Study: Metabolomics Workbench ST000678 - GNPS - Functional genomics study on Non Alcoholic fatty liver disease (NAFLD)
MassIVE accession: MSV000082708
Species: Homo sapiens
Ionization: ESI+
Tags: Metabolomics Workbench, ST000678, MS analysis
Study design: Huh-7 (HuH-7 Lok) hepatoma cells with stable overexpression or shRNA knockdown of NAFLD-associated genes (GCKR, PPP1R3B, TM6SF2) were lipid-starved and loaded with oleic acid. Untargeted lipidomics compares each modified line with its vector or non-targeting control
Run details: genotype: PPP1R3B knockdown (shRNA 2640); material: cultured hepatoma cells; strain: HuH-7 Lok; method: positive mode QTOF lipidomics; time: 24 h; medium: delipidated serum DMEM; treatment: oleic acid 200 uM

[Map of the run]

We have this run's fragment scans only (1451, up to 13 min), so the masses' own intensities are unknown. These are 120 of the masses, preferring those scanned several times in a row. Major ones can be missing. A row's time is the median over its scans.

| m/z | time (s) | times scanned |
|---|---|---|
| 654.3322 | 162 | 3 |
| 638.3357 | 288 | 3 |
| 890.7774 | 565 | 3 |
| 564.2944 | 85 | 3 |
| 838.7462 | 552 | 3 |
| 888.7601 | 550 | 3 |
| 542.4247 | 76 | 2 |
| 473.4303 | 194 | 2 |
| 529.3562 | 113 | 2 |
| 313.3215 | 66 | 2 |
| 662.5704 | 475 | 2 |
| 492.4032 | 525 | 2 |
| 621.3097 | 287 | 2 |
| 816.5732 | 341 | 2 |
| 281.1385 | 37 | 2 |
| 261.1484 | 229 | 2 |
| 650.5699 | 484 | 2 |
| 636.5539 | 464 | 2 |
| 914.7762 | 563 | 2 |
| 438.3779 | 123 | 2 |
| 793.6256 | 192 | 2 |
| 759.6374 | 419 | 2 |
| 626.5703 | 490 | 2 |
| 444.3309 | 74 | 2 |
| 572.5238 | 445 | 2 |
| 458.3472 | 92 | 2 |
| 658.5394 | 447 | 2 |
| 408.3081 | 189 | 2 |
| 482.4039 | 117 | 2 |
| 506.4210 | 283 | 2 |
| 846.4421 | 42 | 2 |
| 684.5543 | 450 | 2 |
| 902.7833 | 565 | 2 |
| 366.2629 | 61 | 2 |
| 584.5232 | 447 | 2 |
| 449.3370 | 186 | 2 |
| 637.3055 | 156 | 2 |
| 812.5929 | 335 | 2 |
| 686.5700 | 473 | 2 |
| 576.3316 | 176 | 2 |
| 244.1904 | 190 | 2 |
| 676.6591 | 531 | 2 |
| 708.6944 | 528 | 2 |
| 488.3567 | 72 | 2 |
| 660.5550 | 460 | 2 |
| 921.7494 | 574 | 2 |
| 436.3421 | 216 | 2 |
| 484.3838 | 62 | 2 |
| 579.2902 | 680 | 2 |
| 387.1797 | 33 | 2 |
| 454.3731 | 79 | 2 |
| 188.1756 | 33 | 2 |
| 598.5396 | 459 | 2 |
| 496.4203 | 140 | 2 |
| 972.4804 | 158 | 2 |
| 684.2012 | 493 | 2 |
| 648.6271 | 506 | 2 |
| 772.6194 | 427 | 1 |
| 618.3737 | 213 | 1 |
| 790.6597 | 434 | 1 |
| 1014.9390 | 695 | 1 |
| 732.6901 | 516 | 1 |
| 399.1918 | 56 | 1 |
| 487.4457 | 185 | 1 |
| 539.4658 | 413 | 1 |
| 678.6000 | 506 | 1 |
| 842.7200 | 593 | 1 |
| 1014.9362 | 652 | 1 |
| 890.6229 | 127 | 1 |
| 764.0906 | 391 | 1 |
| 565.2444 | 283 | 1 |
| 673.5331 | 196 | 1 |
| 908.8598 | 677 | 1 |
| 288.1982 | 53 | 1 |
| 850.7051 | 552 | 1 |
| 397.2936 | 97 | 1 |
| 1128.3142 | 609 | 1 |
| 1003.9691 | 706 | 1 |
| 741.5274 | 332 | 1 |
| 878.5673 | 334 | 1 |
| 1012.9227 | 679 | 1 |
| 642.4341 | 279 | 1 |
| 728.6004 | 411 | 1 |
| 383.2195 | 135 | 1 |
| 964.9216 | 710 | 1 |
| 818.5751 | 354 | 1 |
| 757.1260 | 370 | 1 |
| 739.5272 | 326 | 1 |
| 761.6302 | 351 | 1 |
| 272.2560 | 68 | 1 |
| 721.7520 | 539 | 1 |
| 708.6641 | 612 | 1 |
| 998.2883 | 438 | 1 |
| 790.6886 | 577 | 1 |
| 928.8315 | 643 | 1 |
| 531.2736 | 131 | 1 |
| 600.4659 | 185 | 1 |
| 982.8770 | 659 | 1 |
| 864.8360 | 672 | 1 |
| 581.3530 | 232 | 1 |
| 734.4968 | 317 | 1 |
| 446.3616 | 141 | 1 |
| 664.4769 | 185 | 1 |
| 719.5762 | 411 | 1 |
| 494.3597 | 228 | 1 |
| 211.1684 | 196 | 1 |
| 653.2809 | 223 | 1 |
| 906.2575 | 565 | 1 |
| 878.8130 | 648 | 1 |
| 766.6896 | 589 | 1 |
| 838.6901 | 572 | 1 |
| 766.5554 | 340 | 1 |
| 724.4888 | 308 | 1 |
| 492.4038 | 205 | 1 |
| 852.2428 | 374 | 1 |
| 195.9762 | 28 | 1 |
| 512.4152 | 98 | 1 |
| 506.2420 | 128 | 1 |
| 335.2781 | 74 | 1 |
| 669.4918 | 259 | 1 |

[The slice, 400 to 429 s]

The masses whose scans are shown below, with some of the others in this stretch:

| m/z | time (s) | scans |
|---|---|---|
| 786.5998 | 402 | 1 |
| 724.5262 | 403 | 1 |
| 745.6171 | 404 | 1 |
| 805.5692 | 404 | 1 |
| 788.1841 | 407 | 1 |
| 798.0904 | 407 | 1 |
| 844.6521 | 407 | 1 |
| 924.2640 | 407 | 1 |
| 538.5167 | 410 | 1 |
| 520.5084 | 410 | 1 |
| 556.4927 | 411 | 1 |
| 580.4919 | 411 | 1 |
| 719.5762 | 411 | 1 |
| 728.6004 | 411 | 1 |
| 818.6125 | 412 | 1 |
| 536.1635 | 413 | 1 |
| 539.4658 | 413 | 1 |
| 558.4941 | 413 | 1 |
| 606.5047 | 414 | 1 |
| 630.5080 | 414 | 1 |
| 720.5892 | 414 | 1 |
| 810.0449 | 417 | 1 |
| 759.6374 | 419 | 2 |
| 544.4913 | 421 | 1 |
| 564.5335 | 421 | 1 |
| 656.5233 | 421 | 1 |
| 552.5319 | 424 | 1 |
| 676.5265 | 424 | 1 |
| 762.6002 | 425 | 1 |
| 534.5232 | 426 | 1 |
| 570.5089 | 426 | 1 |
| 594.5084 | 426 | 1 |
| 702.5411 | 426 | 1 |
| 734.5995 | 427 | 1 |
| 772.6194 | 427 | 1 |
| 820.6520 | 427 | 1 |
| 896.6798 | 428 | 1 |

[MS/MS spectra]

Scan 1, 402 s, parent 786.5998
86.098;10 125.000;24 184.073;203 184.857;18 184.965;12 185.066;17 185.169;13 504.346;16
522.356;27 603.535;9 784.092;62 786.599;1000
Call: [M+H]+ of PC 36:2, C44H84NO8P (rule-based lipid annotation). Sum composition; the individual chains are not resolved.
Fragment ions: 786.599 = precursor; 603.535 = C39H71O4+; 522.356 = C26H53NO7P+; 504.346 = C26H51NO6P+; 184.073 = C5H15NO4P+; 125.000 = C2H6O4P+

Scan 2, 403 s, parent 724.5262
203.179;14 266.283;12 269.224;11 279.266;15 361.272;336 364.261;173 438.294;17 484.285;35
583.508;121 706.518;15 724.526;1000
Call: A weak lead: PE O-36:5, C41H74NO7P, [M+H]+. Confidence 0.59.
Fragment ions: 724.526 = precursor; 706.518 = C41H73NO6P+ (loss of H2O); 583.508 = C39H67O3+; 484.285 = C25H43NO6P+; 361.272 = C23H37O3+; 203.179 = C15H23+

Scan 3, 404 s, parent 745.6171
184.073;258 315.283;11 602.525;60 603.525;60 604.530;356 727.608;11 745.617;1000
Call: SM 37:1;O2, C42H85N2O6P, [M+H]+; sphingomyelin by its class-specific fragments.
Fragment ions: 745.617 = precursor; 602.525 = C35H73NO4P+; 184.073 = C5H15NO4P+

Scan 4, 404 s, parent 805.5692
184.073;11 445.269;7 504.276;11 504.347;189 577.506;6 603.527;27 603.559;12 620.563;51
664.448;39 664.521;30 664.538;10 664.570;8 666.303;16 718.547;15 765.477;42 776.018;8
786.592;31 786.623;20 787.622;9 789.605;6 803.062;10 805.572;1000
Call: Tentative composition C42H82N2O10P+. Confidence 0.55.
Fragment ions: 805.572 = precursor; 620.563 = C39H74NO4+; 504.347 = C26H51NO6P+; 184.073 = C5H15NO4P+

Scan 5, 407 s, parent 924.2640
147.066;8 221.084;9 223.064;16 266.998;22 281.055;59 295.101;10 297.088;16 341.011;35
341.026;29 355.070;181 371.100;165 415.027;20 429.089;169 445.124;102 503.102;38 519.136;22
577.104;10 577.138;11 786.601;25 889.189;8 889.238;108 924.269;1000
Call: Likely siloxane background ion. Confidence 0.95.

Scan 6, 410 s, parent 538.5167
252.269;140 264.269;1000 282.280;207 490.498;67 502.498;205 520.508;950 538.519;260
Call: Level 3: Cer 18:1;O2/16:0 | C34H67NO3 | [M+H]+.
Fragment ions: 538.519 = precursor; 520.508 = C34H66NO2+ (loss of H2O); 502.498 = C34H64NO+ (loss of 2 H2O); 490.498 = C33H64NO+ (loss of CH4O2); 282.280 = C18H36NO+; 264.269 = C18H34N+; 252.269 = C17H34N+

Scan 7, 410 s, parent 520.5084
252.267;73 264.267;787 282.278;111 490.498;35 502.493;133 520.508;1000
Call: Appears at about the same time as scan 6, and the two masses fit one molecule, C34H67NO3, as [M+H]+ there and [M+H-H2O]+ here. That would make the ion C34H66NO2+.
Fragment ions: 520.508 = precursor; 490.498 = C33H64NO+ (loss of CH2O); 282.278 = C18H36NO+; 264.267 = C18H34N+; 252.267 = C17H34N+

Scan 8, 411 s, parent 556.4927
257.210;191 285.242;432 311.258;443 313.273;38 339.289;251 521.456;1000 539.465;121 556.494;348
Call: DG 30:1, C33H62O5, [M+NH4]+; diacylglycerol by its class-specific fragments.
Fragment ions: 556.494 = precursor; 539.465 = C33H63O5+ (loss of NH3); 521.456 = C33H61O4+ (loss of H2O + NH3); 339.289 = C21H39O3+; 311.258 = C19H35O3+; 285.242 = C17H33O3+; 257.210 = C15H29O3+

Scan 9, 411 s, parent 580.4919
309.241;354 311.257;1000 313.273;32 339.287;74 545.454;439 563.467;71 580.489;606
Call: Fragments are those of a diacylglycerol. Mass fits DG 16:1_16:2, C35H62O5, as [M+NH4]+.
Fragment ions: 580.489 = precursor; 563.467 = C35H63O5+ (loss of NH3); 545.454 = C35H61O4+ (loss of H2O + NH3); 311.257 = C19H35O3+; 309.241 = C19H33O3+

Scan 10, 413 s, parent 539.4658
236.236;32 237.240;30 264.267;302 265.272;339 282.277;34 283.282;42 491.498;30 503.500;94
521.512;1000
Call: Elutes with scan 8, and the two masses fit one molecule, C33H62O5, as [M+NH4]+ there and [M+H]+ here. That would make the ion C33H63O5+.

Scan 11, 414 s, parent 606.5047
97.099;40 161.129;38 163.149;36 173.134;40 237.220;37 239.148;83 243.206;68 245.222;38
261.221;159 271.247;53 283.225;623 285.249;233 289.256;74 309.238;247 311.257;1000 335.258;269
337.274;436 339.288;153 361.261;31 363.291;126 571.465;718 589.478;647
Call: C37H68NO5+; most likely C37H64O5 as [M+NH4]+. No structure assigned. Confidence 0.95.
Fragment ions: 363.291 = C23H39O3+; 339.288 = C21H39O3+; 337.274 = C21H37O3+; 335.258 = C21H35O3+; 311.257 = C19H35O3+; 283.225 = C17H31O3+; 261.221 = C18H29O+

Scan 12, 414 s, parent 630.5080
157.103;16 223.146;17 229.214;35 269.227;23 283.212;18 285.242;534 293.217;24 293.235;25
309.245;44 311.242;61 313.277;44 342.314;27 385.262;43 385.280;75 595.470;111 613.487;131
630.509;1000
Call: Tentative composition C39H68NO5+.
Fragment ions: 630.509 = precursor; 613.487 = C39H65O5+ (loss of NH3); 595.470 = C39H63O4+ (loss of H2O + NH3); 342.314 = C24H40N+; 285.242 = C17H33O3+; 269.227 = C20H29+

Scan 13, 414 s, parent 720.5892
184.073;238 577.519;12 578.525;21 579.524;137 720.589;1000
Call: ether phosphatidylcholine; PC O-32:0; C40H82NO7P; [M+H]+.
Fragment ions: 720.589 = precursor; 578.525 = C33H73NO4P+; 577.519 = C37H69O4+; 184.073 = C5H15NO4P+

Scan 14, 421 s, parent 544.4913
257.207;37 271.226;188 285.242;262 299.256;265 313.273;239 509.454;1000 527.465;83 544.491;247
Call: Lipid: DG 29:0 (C32H62O5, [M+NH4]+).
Fragment ions: 544.491 = precursor; 527.465 = C32H63O5+ (loss of NH3); 509.454 = C32H61O4+ (loss of H2O + NH3); 313.273 = C19H37O3+; 299.256 = C18H35O3+; 285.242 = C17H33O3+; 271.226 = C16H31O3+

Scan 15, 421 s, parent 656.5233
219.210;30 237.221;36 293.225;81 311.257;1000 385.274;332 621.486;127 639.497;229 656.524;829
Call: Fragments are those of a diacylglycerol. Mass fits DG 16:1_22:6, C41H66O5, as [M+NH4]+. Chain lengths come from the fragments; sn-positions and double-bond positions are open.
Fragment ions: 656.524 = precursor; 639.497 = C41H67O5+ (loss of NH3); 621.486 = C41H65O4+ (loss of H2O + NH3); 385.274 = C25H37O3+; 311.257 = C19H35O3+; 293.225 = C22H29+

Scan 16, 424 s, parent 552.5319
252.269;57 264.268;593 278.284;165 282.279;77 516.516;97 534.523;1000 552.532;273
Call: [M+H]+ of Cer 18:1;O2/17:0, C35H69NO3 (rule-based lipid annotation).
Fragment ions: 552.532 = precursor; 534.523 = C35H68NO2+ (loss of H2O); 516.516 = C35H66NO+ (loss of 2 H2O); 282.279 = C18H36NO+; 278.284 = C19H36N+; 264.268 = C18H34N+; 252.269 = C17H34N+

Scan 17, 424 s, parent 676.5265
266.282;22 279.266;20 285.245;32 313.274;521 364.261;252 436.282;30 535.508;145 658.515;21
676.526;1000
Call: A weak lead: PE O-32:1, C37H74NO7P, [M+H]+. Confidence 0.62.
Fragment ions: 676.526 = precursor; 658.515 = C37H73NO6P+ (loss of H2O); 535.508 = C35H67O3+; 436.282 = C21H43NO6P+; 313.274 = C19H37O3+

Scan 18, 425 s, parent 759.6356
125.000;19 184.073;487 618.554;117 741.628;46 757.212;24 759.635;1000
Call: Lipid: SM 38:1;O2 (C43H87N2O6P, [M+H]+).
Fragment ions: 759.635 = precursor; 741.628 = C43H86N2O5P+ (loss of H2O); 184.073 = C5H15NO4P+

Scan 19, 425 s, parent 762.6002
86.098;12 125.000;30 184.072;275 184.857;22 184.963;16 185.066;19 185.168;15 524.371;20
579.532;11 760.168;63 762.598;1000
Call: PC 34:0, C42H84NO8P, [M+H]+; phosphatidylcholine by its class-specific fragments.
Fragment ions: 762.598 = precursor; 524.371 = C26H55NO7P+; 184.072 = C5H15NO4P+; 125.000 = C2H6O4P+

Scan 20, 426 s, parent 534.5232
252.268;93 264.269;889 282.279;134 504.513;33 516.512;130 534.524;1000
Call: Appears at about the same time as scan 16, and the two masses fit one molecule, C35H69NO3, as [M+H]+ there and [M+H-H2O]+ here. The ion is then C35H68NO2+.
Fragment ions: 534.524 = precursor; 516.512 = C35H66NO+ (loss of H2O); 282.279 = C18H36NO+; 264.269 = C18H34N+; 252.268 = C17H34N+

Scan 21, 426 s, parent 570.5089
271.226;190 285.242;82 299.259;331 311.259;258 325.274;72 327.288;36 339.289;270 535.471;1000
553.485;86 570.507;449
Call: Lipid: DG 31:1 (C34H64O5, [M+NH4]+). Only the total of carbons and double bonds is known.
Fragment ions: 570.507 = precursor; 553.485 = C34H65O5+ (loss of NH3); 535.471 = C34H63O4+ (loss of H2O + NH3); 339.289 = C21H39O3+; 325.274 = C20H37O3+; 311.259 = C19H35O3+; 299.259 = C18H35O3+; 285.242 = C17H33O3+; 271.226 = C16H31O3+

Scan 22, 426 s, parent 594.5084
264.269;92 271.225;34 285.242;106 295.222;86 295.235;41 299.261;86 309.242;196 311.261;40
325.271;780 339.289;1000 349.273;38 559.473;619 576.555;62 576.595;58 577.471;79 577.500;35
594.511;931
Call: [M+NH4]+ of DG 33:3, C36H64O5 (rule-based lipid annotation). Only the total of carbons and double bonds is known.
Fragment ions: 594.511 = precursor; 559.473 = C36H63O4+ (loss of H2O + NH3); 339.289 = C21H39O3+; 309.242 = C19H33O3+; 285.242 = C17H33O3+; 264.269 = C18H34N+

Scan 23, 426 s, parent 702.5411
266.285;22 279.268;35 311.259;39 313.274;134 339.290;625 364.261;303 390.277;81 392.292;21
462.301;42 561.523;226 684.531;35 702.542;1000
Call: C39H77NO7P+; most likely C39H76NO7P as [M+H]+. No structure assigned. Confidence 1.00.
Fragment ions: 702.542 = precursor; 684.531 = C39H75NO6P+ (loss of H2O); 561.523 = C37H69O3+; 462.301 = C23H45NO6P+; 390.277 = C20H41NO4P+; 339.290 = C21H39O3+; 313.274 = C19H37O3+; 311.259 = C19H35O3+; 279.268 = C19H35O+

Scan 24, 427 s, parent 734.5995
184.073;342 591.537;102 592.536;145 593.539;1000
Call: Ranked ion formulas (unconfirmed): C41H85NO7P+ 0.22.

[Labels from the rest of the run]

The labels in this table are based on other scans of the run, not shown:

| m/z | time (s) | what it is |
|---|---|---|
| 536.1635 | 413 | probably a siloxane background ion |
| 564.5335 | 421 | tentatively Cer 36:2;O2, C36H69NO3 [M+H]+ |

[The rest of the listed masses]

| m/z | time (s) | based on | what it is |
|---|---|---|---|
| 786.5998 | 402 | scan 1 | PC 36:2, C44H84NO8P [M+H]+ |
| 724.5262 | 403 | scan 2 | tentatively PE O-36:5, C41H74NO7P [M+H]+ |
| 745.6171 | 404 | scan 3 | SM 37:1;O2, C42H85N2O6P [M+H]+ |
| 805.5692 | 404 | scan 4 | tentatively C42H82N2O10P+ |
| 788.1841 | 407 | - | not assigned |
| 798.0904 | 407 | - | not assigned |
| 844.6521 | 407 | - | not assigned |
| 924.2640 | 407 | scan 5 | probably a siloxane background ion |
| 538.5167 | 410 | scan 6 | Cer 18:1;O2/16:0, C34H67NO3 [M+H]+ |
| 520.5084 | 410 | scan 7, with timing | probably [M+H-H2O]+ of the molecule that gives 538.5167 (Cer 18:1;O2/16:0) |
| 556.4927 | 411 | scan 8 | DG 30:1, C33H62O5 [M+NH4]+ |
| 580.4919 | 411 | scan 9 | DG 16:1_16:2, C35H62O5 [M+NH4]+ |
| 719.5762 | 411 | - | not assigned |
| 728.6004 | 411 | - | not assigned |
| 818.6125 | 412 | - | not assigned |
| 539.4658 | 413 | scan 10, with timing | probably [M+H]+ of the molecule that gives 556.4927 (DG 30:1) |
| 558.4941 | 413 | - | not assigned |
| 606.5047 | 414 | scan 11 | probably C37H64O5 [M+NH4]+ |
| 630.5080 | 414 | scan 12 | tentatively C39H68NO5+ |
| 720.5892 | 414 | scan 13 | PC O-32:0, C40H82NO7P [M+H]+ |
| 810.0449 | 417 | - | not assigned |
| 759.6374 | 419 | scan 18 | SM 38:1;O2, C43H87N2O6P [M+H]+ |
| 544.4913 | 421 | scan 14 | DG 29:0, C32H62O5 [M+NH4]+ |
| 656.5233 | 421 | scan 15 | DG 16:1_22:6, C41H66O5 [M+NH4]+ |
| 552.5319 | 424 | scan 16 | Cer 18:1;O2/17:0, C35H69NO3 [M+H]+ |
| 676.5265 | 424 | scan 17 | tentatively PE O-32:1, C37H74NO7P [M+H]+ |
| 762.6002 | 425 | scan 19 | PC 34:0, C42H84NO8P [M+H]+ |
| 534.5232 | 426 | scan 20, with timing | probably [M+H-H2O]+ of the molecule that gives 552.5319 (Cer 18:1;O2/17:0) |
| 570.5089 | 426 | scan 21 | DG 31:1, C34H64O5 [M+NH4]+ |
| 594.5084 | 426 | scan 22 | DG 33:3, C36H64O5 [M+NH4]+ |
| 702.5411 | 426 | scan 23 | probably C39H76NO7P [M+H]+ |
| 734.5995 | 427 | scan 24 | not assigned |
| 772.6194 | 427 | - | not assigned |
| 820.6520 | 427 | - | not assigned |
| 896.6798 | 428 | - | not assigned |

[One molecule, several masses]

- At 410 s, 2 masses probably come from one molecule, Cer 18:1;O2/16:0 (C34H67NO3): 538.5167 [M+H]+ and 520.5084 [M+H-H2O]+.
- At 411 s, 2 masses probably come from one molecule, DG 30:1 (C33H62O5): 556.4927 [M+NH4]+ and 539.4658 [M+H]+.
- At 424 s, 2 masses probably come from one molecule, Cer 18:1;O2/17:0 (C35H69NO3): 552.5319 [M+H]+ and 534.5232 [M+H-H2O]+.